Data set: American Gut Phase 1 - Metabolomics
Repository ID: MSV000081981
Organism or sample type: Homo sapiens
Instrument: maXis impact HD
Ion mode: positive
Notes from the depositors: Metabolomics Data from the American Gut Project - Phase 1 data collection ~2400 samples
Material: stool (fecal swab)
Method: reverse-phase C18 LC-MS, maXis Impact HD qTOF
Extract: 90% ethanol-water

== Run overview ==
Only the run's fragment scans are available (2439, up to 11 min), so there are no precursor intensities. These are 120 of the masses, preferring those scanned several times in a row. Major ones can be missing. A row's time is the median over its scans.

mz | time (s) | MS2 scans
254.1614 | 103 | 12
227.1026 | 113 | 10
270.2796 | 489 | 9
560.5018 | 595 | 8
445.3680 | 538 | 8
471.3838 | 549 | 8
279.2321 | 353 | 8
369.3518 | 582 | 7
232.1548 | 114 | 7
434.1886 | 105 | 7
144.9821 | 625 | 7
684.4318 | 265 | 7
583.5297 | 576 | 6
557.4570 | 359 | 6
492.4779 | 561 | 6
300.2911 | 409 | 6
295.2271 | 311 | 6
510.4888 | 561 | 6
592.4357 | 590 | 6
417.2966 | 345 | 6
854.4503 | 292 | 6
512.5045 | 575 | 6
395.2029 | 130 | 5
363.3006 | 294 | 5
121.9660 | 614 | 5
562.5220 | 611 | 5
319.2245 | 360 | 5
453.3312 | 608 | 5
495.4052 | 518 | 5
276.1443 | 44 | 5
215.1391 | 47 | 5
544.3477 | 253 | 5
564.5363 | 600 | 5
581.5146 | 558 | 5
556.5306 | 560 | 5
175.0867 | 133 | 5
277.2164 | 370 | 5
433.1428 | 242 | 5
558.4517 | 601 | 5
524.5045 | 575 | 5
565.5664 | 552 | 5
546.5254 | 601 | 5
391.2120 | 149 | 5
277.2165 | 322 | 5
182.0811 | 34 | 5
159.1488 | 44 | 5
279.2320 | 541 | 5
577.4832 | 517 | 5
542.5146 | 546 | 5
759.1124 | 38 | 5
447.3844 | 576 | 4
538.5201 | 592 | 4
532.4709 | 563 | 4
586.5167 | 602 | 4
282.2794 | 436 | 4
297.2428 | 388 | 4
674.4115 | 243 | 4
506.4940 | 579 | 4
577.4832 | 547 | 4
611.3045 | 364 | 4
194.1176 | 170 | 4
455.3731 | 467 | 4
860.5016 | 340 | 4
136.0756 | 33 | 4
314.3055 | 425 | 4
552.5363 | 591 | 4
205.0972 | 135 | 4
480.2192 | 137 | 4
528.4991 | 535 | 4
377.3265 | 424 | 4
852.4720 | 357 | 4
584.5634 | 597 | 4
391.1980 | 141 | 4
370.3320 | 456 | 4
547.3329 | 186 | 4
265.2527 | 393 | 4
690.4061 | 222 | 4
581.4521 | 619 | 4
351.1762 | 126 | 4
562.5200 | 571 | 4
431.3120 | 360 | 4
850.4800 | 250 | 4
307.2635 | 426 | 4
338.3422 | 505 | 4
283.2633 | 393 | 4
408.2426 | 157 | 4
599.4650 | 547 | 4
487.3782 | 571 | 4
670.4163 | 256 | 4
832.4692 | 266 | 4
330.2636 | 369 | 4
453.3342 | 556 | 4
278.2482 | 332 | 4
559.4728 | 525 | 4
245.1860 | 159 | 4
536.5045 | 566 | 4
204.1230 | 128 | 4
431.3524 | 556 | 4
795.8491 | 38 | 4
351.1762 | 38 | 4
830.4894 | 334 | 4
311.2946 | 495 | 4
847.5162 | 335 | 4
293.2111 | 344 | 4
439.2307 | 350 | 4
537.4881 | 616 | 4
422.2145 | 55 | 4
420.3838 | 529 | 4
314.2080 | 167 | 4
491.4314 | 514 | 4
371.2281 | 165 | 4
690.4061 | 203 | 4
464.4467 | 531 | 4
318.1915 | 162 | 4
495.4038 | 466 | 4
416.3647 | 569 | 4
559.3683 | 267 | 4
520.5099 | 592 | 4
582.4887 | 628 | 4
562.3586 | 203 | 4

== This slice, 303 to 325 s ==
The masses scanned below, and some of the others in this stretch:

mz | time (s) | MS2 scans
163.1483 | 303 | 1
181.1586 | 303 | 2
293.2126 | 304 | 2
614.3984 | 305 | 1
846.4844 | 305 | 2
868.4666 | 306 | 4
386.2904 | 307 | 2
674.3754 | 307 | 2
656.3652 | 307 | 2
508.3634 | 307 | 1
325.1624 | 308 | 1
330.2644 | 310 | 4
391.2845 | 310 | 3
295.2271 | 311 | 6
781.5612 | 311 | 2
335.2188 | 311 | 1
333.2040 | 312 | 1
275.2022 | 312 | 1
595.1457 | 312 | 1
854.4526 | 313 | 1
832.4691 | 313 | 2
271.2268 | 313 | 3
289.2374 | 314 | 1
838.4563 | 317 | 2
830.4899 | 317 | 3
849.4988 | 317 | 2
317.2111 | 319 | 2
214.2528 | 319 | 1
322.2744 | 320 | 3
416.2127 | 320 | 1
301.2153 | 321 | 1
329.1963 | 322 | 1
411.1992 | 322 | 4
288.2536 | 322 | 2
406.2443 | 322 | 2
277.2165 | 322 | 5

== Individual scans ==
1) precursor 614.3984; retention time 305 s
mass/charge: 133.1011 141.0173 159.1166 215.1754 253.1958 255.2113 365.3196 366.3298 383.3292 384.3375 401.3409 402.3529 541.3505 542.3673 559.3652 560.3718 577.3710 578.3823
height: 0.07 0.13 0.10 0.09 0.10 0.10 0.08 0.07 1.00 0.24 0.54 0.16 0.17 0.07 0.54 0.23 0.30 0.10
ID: Tentative composition C33H57O10+. What was isolated is the M+1 isotope of that ion. (p = 0.67)

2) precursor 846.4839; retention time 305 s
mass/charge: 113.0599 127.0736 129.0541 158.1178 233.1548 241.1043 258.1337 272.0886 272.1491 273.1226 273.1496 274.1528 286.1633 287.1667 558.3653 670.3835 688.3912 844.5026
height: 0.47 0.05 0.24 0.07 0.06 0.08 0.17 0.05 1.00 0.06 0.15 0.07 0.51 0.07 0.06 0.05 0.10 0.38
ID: Tentative composition C42H72NO16+. (p = 0.61).
Annotated peaks: 113.0599: C6H9O2+; 129.0541: C6H9O3+; 158.1178: C8H16NO2+; 258.1337: C12H20NO5+; 272.1491: C13H22NO5+; 286.1633: C14H24NO5+; 688.3912: C34H58NO13+

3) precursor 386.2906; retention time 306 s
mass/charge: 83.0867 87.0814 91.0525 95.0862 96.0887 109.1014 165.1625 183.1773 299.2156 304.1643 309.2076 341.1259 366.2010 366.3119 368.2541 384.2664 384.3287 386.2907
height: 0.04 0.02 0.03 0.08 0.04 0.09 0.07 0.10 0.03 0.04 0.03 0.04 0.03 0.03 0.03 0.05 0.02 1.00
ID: Tentative composition C21H40NO5+. A better scan would help confirm this.

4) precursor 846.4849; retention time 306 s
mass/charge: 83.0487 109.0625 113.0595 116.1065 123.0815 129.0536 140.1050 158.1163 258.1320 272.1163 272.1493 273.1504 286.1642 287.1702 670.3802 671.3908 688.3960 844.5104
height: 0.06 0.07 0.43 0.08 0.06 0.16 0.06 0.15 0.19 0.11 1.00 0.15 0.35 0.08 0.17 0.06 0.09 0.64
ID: Tentative composition C42H72NO16+. (p = 0.61).
Annotated peaks: 83.0487: C5H7O+; 113.0595: C6H9O2+; 116.1065: C6H14NO+; 129.0536: C6H9O3+; 158.1163: C8H16NO2+; 258.1320: C12H20NO5+; 272.1493: C13H22NO5+; 286.1642: C14H24NO5+; 670.3802: C34H56NO12+

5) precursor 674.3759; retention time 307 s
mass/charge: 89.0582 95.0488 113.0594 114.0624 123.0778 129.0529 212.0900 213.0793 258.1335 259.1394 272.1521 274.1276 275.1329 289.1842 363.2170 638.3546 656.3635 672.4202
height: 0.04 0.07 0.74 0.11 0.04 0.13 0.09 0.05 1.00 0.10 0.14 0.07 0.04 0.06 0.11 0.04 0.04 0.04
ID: By mass alone: 113.0594 C6H9O2+, 95.0488 C6H7O+.

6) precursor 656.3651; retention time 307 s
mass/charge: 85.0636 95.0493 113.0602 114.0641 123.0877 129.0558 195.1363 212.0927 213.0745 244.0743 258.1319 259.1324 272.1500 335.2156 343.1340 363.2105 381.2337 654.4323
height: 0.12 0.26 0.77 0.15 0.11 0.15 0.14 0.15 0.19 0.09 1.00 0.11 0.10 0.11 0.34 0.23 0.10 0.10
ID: By mass alone: 95.0493 C6H7O+.

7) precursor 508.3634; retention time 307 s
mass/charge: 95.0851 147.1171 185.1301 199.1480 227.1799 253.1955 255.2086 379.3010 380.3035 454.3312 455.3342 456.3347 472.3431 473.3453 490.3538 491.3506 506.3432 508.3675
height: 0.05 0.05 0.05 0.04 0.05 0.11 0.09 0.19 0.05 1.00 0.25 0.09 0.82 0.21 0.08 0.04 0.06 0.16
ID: C29H50NO6+; most likely C29H49NO6 as [M+H]+. No structure assigned. (p = 0.97). Class: Steroids and steroid derivatives.
Annotated peaks: 95.0851: C7H11+; 147.1171: C11H15+; 199.1480: C15H19+; 227.1799: C17H23+; 253.1955: C19H25+; 454.3312: C29H44NO3+ loss of 3 H2O; 472.3431: C29H46NO4+ loss of 2 H2O; 508.3675: C29H50NO6+ (precursor)

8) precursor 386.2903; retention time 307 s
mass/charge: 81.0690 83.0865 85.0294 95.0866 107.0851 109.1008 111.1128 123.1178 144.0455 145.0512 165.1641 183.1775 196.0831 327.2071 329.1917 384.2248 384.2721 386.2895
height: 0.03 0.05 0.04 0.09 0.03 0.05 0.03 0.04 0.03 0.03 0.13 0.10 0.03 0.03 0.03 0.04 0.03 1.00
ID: Tentative composition C21H40NO5+.

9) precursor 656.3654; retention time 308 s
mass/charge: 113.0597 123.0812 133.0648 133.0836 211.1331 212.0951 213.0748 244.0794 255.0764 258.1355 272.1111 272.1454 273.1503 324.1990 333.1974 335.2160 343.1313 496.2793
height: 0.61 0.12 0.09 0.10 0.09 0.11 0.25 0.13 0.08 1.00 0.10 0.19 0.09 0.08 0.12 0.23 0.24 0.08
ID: By mass alone: 113.0597 C6H9O2+.

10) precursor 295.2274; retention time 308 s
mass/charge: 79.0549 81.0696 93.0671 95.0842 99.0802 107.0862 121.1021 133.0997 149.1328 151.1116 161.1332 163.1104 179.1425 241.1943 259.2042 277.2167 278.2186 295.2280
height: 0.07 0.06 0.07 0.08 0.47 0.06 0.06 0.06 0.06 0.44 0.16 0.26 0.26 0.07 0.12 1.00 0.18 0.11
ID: A weak lead: FA 18:3;O, C18H30O3, [M+H]+. (p = 0.50).
Annotated peaks: 79.0549: C6H7+; 81.0696: C6H9+; 99.0802: C6H11O+; 107.0862: C8H11+; 149.1328: C11H17+; 151.1116: C10H15O+; 163.1104: C11H15O+; 179.1425: C12H19O+; 241.1943: C18H25+ loss of 3 H2O; 259.2042: C18H27O+ loss of 2 H2O; 277.2167: C18H29O2+ loss of H2O; 295.2280: C18H31O3+ (precursor)

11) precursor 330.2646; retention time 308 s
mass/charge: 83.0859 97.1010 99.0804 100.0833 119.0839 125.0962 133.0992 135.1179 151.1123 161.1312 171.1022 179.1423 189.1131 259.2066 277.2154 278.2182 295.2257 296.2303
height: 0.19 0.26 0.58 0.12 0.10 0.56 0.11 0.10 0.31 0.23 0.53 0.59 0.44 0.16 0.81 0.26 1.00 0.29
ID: Ion formula C18H36NO4+; adduct and structure open. (p = 0.96).
Annotated peaks: 83.0859: C6H11+; 97.1010: C7H13+; 99.0804: C6H11O+; 125.0962: C8H13O+; 151.1123: C10H15O+; 161.1312: C12H17+; 171.1022: C9H15O3+; 179.1423: C12H19O+; 277.2154: C18H29O2+ loss of 2 H2O + NH3; 295.2257: C18H31O3+ loss of H2O + NH3

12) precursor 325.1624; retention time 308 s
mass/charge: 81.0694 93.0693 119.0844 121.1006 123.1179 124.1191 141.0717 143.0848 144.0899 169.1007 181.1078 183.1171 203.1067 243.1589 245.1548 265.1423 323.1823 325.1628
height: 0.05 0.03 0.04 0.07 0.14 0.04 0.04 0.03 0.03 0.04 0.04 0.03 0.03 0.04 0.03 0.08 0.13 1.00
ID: Tentative composition C15H26NaO6+.

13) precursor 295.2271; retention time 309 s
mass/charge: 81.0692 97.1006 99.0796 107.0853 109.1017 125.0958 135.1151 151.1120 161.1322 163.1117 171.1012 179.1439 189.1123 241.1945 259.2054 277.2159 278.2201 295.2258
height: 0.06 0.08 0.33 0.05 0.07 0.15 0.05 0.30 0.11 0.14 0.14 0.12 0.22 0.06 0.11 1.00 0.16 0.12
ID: Ion formula C18H31O3+; adduct and structure open. (p = 1.00). Class: Fatty Acyls.
Annotated peaks: 81.0692: C6H9+; 97.1006: C7H13+; 99.0796: C6H11O+; 107.0853: C8H11+; 109.1017: C8H13+; 125.0958: C8H13O+; 151.1120: C10H15O+; 161.1322: C12H17+; 163.1117: C11H15O+; 171.1012: C9H15O3+; 241.1945: C18H25+ loss of 3 H2O; 259.2054: C18H27O+ loss of 2 H2O; 277.2159: C18H29O2+ loss of H2O; 295.2258: C18H31O3+ (precursor)

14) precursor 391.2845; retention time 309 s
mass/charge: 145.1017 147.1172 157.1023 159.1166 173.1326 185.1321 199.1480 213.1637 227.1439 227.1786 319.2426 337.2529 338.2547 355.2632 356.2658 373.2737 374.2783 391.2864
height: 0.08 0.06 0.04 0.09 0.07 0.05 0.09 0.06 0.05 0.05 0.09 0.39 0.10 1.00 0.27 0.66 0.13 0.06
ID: Ion formula C24H39O4+; adduct and structure open. May be an in-source fragment. (p = 1.00).
Annotated peaks: 145.1017: C11H13+; 147.1172: C11H15+; 159.1166: C12H15+; 173.1326: C13H17+; 185.1321: C14H17+; 199.1480: C15H19+; 213.1637: C16H21+; 227.1786: C17H23+; 319.2426: C24H31+; 337.2529: C24H33O+ loss of 3 H2O; 355.2632: C24H35O2+ loss of 2 H2O; 373.2737: C24H37O3+ loss of H2O; 391.2864: C24H39O4+ (precursor)

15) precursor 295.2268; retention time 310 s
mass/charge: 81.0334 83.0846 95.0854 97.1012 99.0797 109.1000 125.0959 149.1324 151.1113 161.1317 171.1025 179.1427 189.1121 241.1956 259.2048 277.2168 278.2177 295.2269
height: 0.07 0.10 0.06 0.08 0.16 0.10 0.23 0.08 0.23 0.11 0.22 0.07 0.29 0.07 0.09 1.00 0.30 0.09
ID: Ion formula C18H31O3+; adduct and structure open.

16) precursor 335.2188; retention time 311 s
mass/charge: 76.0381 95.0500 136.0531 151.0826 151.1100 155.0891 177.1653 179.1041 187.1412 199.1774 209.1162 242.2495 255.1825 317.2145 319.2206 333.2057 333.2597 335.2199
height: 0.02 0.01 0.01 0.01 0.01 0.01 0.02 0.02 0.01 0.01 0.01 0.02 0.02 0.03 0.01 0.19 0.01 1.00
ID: Tentative composition C18H32NaO4+. A better scan would help confirm this.

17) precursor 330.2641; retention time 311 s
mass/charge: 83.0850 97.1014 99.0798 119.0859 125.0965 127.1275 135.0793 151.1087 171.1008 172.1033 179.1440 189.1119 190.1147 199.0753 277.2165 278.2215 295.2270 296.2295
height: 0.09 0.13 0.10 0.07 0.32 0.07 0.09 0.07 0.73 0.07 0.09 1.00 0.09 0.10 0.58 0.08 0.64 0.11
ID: C18H36NO4+; most likely C18H32O4 as [M+NH4]+. No structure assigned. (p = 0.91).
Annotated peaks: 83.0850: C6H11+; 97.1014: C7H13+; 99.0798: C6H11O+; 119.0859: C9H11+; 125.0965: C8H13O+; 135.0793: C9H11O+; 171.1008: C9H15O3+; 189.1119: C9H17O4+; 277.2165: C18H29O2+ loss of 2 H2O + NH3; 295.2270: C18H31O3+ loss of H2O + NH3

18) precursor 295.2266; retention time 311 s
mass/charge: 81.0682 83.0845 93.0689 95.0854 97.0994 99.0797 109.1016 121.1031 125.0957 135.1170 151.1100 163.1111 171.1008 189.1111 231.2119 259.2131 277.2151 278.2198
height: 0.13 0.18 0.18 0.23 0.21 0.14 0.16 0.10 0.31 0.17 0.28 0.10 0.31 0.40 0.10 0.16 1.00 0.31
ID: Elutes with scan 17, and together they fit one molecule, C18H32O4, as [M+NH4]+ there and [M+H-H2O]+ here. Going by this scan only: A weak lead: FA 18:3;O, C18H30O3, [M+H]+. A better scan would help confirm this. (p = 0.52).
Annotated peaks: 83.0845: C6H11+; 93.0689: C7H9+; 95.0854: C7H11+; 99.0797: C6H11O+; 109.1016: C8H13+; 125.0957: C8H13O+; 135.1170: C10H15+; 163.1111: C11H15O+; 171.1008: C9H15O3+; 277.2151: C18H29O2+ loss of H2O

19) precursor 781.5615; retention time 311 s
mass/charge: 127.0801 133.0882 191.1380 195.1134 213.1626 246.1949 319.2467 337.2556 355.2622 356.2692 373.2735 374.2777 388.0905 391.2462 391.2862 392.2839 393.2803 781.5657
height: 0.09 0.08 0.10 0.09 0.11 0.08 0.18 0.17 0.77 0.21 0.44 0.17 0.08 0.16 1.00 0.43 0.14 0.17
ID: Ion formula C48H77O8+; adduct and structure open.

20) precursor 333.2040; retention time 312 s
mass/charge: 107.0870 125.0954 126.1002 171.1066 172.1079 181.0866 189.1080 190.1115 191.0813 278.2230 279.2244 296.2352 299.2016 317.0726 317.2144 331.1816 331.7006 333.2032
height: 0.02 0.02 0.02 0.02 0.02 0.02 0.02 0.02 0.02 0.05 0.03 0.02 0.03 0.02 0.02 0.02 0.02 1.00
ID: By mass alone: 172.1079 C7H14N3O2+.

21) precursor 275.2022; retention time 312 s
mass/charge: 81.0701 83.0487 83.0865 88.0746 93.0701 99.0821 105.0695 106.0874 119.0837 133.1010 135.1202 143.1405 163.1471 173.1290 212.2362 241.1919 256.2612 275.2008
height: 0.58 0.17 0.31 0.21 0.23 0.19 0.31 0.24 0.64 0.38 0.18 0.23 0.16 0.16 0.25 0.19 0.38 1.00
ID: By mass alone: 133.1010 C10H13+, 93.0701 C7H9+, 81.0701 C6H9+.

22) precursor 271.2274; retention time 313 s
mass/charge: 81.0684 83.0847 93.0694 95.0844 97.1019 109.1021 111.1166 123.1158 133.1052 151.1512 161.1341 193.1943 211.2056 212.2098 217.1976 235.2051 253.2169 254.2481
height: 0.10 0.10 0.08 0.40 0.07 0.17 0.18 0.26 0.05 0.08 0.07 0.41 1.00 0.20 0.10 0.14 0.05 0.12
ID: C16H31O3+; most likely C16H30O3 as [M+H]+. No structure assigned. (p = 0.86).
Annotated peaks: 83.0847: C6H11+; 93.0694: C7H9+; 95.0844: C7H11+; 97.1019: C7H13+; 111.1166: C8H15+; 123.1158: C9H15+; 193.1943: C14H25+ loss of C2H6O3; 211.2056: C14H27O+ loss of C2H4O2; 235.2051: C16H27O+ loss of 2 H2O

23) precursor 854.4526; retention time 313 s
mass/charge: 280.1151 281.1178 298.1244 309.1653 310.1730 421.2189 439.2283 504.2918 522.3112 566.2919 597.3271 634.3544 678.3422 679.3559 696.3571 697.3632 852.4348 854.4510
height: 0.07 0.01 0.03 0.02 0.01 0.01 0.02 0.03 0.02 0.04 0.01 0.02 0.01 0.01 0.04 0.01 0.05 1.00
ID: C41H69NNaO16+; most likely C41H69NO16 as [M+Na]+. No structure assigned. This ion alone may not settle the call. (p = 0.86).
Annotated peaks: 280.1151: C12H19NNaO5+; 298.1244: C12H21NNaO6+; 309.1653: C15H26NaO5+; 421.2189: C21H34NaO7+; 439.2283: C21H36NaO8+; 504.2918: C26H43NNaO7+; 566.2919: C27H45NNaO10+; 597.3271: C31H49O11+; 634.3544: C32H53NNaO10+; 854.4510: C41H69NNaO16+ (precursor)

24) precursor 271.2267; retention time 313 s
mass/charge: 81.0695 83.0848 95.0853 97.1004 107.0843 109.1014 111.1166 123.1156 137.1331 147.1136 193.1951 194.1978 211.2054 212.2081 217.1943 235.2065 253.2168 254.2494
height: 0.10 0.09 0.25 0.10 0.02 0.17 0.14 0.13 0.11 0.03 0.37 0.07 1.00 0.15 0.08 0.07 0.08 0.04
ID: C16H31O3+; most likely C16H30O3 as [M+H]+. No structure assigned. (p = 0.88).
Annotated peaks: 81.0695: C6H9+; 83.0848: C6H11+; 95.0853: C7H11+; 97.1004: C7H13+; 109.1014: C8H13+; 111.1166: C8H15+; 123.1156: C9H15+; 137.1331: C10H17+; 193.1951: C14H25+ loss of C2H6O3; 211.2054: C14H27O+ loss of C2H4O2; 217.1943: C16H25+ loss of 3 H2O

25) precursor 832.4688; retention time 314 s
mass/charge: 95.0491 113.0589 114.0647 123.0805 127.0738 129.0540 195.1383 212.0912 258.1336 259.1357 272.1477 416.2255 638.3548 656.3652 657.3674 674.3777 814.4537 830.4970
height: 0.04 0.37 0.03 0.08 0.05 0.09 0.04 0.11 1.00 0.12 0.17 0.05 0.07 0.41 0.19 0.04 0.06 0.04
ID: Appears at about the same time as scan 23, and the two masses fit one molecule, C41H69NO16, as [M+Na]+ there and [M+H]+ here. The ion is then C41H70NO16+.
Annotated peaks: 95.0491: C6H7O+; 113.0589: C6H9O2+; 123.0805: C8H11O+; 129.0540: C6H9O3+; 212.0912: C10H14NO4+; 258.1336: C12H20NO5+; 272.1477: C13H22NO5+; 416.2255: C20H34NO8+; 638.3548: C33H52NO11+; 656.3652: C33H54NO12+; 814.4537: C41H68NO15+ loss of H2O

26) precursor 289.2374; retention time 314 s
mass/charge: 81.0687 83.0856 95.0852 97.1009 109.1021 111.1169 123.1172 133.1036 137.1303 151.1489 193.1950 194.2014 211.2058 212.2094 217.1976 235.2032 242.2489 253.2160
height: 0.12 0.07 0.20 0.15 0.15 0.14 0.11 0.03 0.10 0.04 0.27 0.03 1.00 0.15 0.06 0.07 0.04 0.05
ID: C16H33O4+; most likely C16H32O4 as [M+H]+. No structure assigned. (p = 0.94).
Annotated peaks: 83.0856: C6H11+; 95.0852: C7H11+; 97.1009: C7H13+; 111.1169: C8H15+; 123.1172: C9H15+; 193.1950: C14H25+; 211.2058: C14H27O+ loss of C2H6O3; 253.2160: C16H29O2+ loss of 2 H2O

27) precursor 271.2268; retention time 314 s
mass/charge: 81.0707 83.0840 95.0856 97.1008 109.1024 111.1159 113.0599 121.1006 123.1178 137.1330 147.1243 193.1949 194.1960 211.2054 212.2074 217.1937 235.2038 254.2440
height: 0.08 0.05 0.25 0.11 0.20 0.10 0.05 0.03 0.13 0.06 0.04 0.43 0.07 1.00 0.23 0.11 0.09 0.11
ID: Appears at about the same time as scan 26, and the two masses fit one molecule, C16H32O4, as [M+H]+ there and [M+H-H2O]+ here. That would make the ion C16H31O3+.
Annotated peaks: 95.0856: C7H11+; 97.1008: C7H13+; 111.1159: C8H15+; 113.0599: C6H9O2+; 137.1330: C10H17+; 193.1949: C14H25+ loss of C2H6O3; 211.2054: C14H27O+ loss of C2H4O2; 217.1937: C16H25+ loss of 3 H2O

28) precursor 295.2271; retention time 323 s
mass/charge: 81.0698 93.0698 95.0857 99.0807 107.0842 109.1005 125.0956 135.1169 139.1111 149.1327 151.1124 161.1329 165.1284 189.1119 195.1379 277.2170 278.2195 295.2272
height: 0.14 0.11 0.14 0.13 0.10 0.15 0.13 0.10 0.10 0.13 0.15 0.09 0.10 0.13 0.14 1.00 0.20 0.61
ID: This mass peaks at the same time as that of scan 17, and together they fit one molecule, C18H32O4, as [M+NH4]+ there and [M+H-H2O]+ here. So this ion is probably C18H31O3+.

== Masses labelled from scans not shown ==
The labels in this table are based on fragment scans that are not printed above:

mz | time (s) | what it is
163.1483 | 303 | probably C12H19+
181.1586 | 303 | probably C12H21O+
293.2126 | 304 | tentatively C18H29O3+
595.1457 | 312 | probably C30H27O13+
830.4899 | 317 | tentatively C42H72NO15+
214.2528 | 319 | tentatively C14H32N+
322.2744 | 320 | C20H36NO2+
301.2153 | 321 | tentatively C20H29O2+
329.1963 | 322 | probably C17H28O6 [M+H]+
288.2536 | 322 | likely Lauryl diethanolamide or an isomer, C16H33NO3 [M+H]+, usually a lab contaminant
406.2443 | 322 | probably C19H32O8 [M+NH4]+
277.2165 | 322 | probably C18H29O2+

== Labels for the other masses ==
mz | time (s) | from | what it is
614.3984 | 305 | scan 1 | perhaps an isotope peak of C33H57O10+
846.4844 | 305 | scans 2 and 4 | tentatively C42H72NO16+
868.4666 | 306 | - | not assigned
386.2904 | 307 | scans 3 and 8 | tentatively C21H40NO5+
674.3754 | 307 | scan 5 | not assigned
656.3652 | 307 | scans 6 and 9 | not assigned
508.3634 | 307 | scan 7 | probably C29H49NO6 [M+H]+
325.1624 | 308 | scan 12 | tentatively C15H26NaO6+
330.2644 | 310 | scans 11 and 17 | probably C18H32O4 [M+NH4]+
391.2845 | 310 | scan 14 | C24H39O4+
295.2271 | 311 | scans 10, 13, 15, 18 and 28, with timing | tentatively FA 18:3;O, C18H30O3 [M+H]+, though it may just be [M+H-H2O]+ of the molecule that gives 330.2644 (C18H32O4)
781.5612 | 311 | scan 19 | probably C48H77O8+
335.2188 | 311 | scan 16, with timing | probably [M+Na]+ of the molecule that gives 330.2644 (C18H32O4)
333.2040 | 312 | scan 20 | not assigned
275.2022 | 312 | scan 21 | not assigned
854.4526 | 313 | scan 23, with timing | probably [M+Na]+ of the molecule that gives 832.4691 (C41H69NO16)
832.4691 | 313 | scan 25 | probably C41H69NO16 [M+H]+
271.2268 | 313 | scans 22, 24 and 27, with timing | probably [M+H-H2O]+ of the molecule that gives 289.2374 (C16H32O4)
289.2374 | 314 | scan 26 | probably C16H32O4 [M+H]+
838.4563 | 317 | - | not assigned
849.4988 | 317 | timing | probably [M+NH4]+ of the molecule that gives 832.4691 (C41H69NO16)
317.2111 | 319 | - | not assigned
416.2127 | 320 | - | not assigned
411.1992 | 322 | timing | probably [M+Na]+ of the molecule that gives 406.2443 (C19H32O8)

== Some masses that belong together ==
- At 310 s, 2 masses probably come from one molecule, C18H32O4: 330.2644 [M+NH4]+ and 335.2188 [M+Na]+.
- At 313 s, 3 masses probably come from one molecule, C41H69NO16: 832.4691 [M+H]+, 854.4526 [M+Na]+ and 849.4988 [M+NH4]+.
- At 314 s, 2 masses probably come from one molecule, C16H32O4: 289.2374 [M+H]+ and 271.2268 [M+H-H2O]+.
- At 322 s, 2 masses probably come from one molecule, C19H32O8: 406.2443 [M+NH4]+ and 411.1992 [M+Na]+.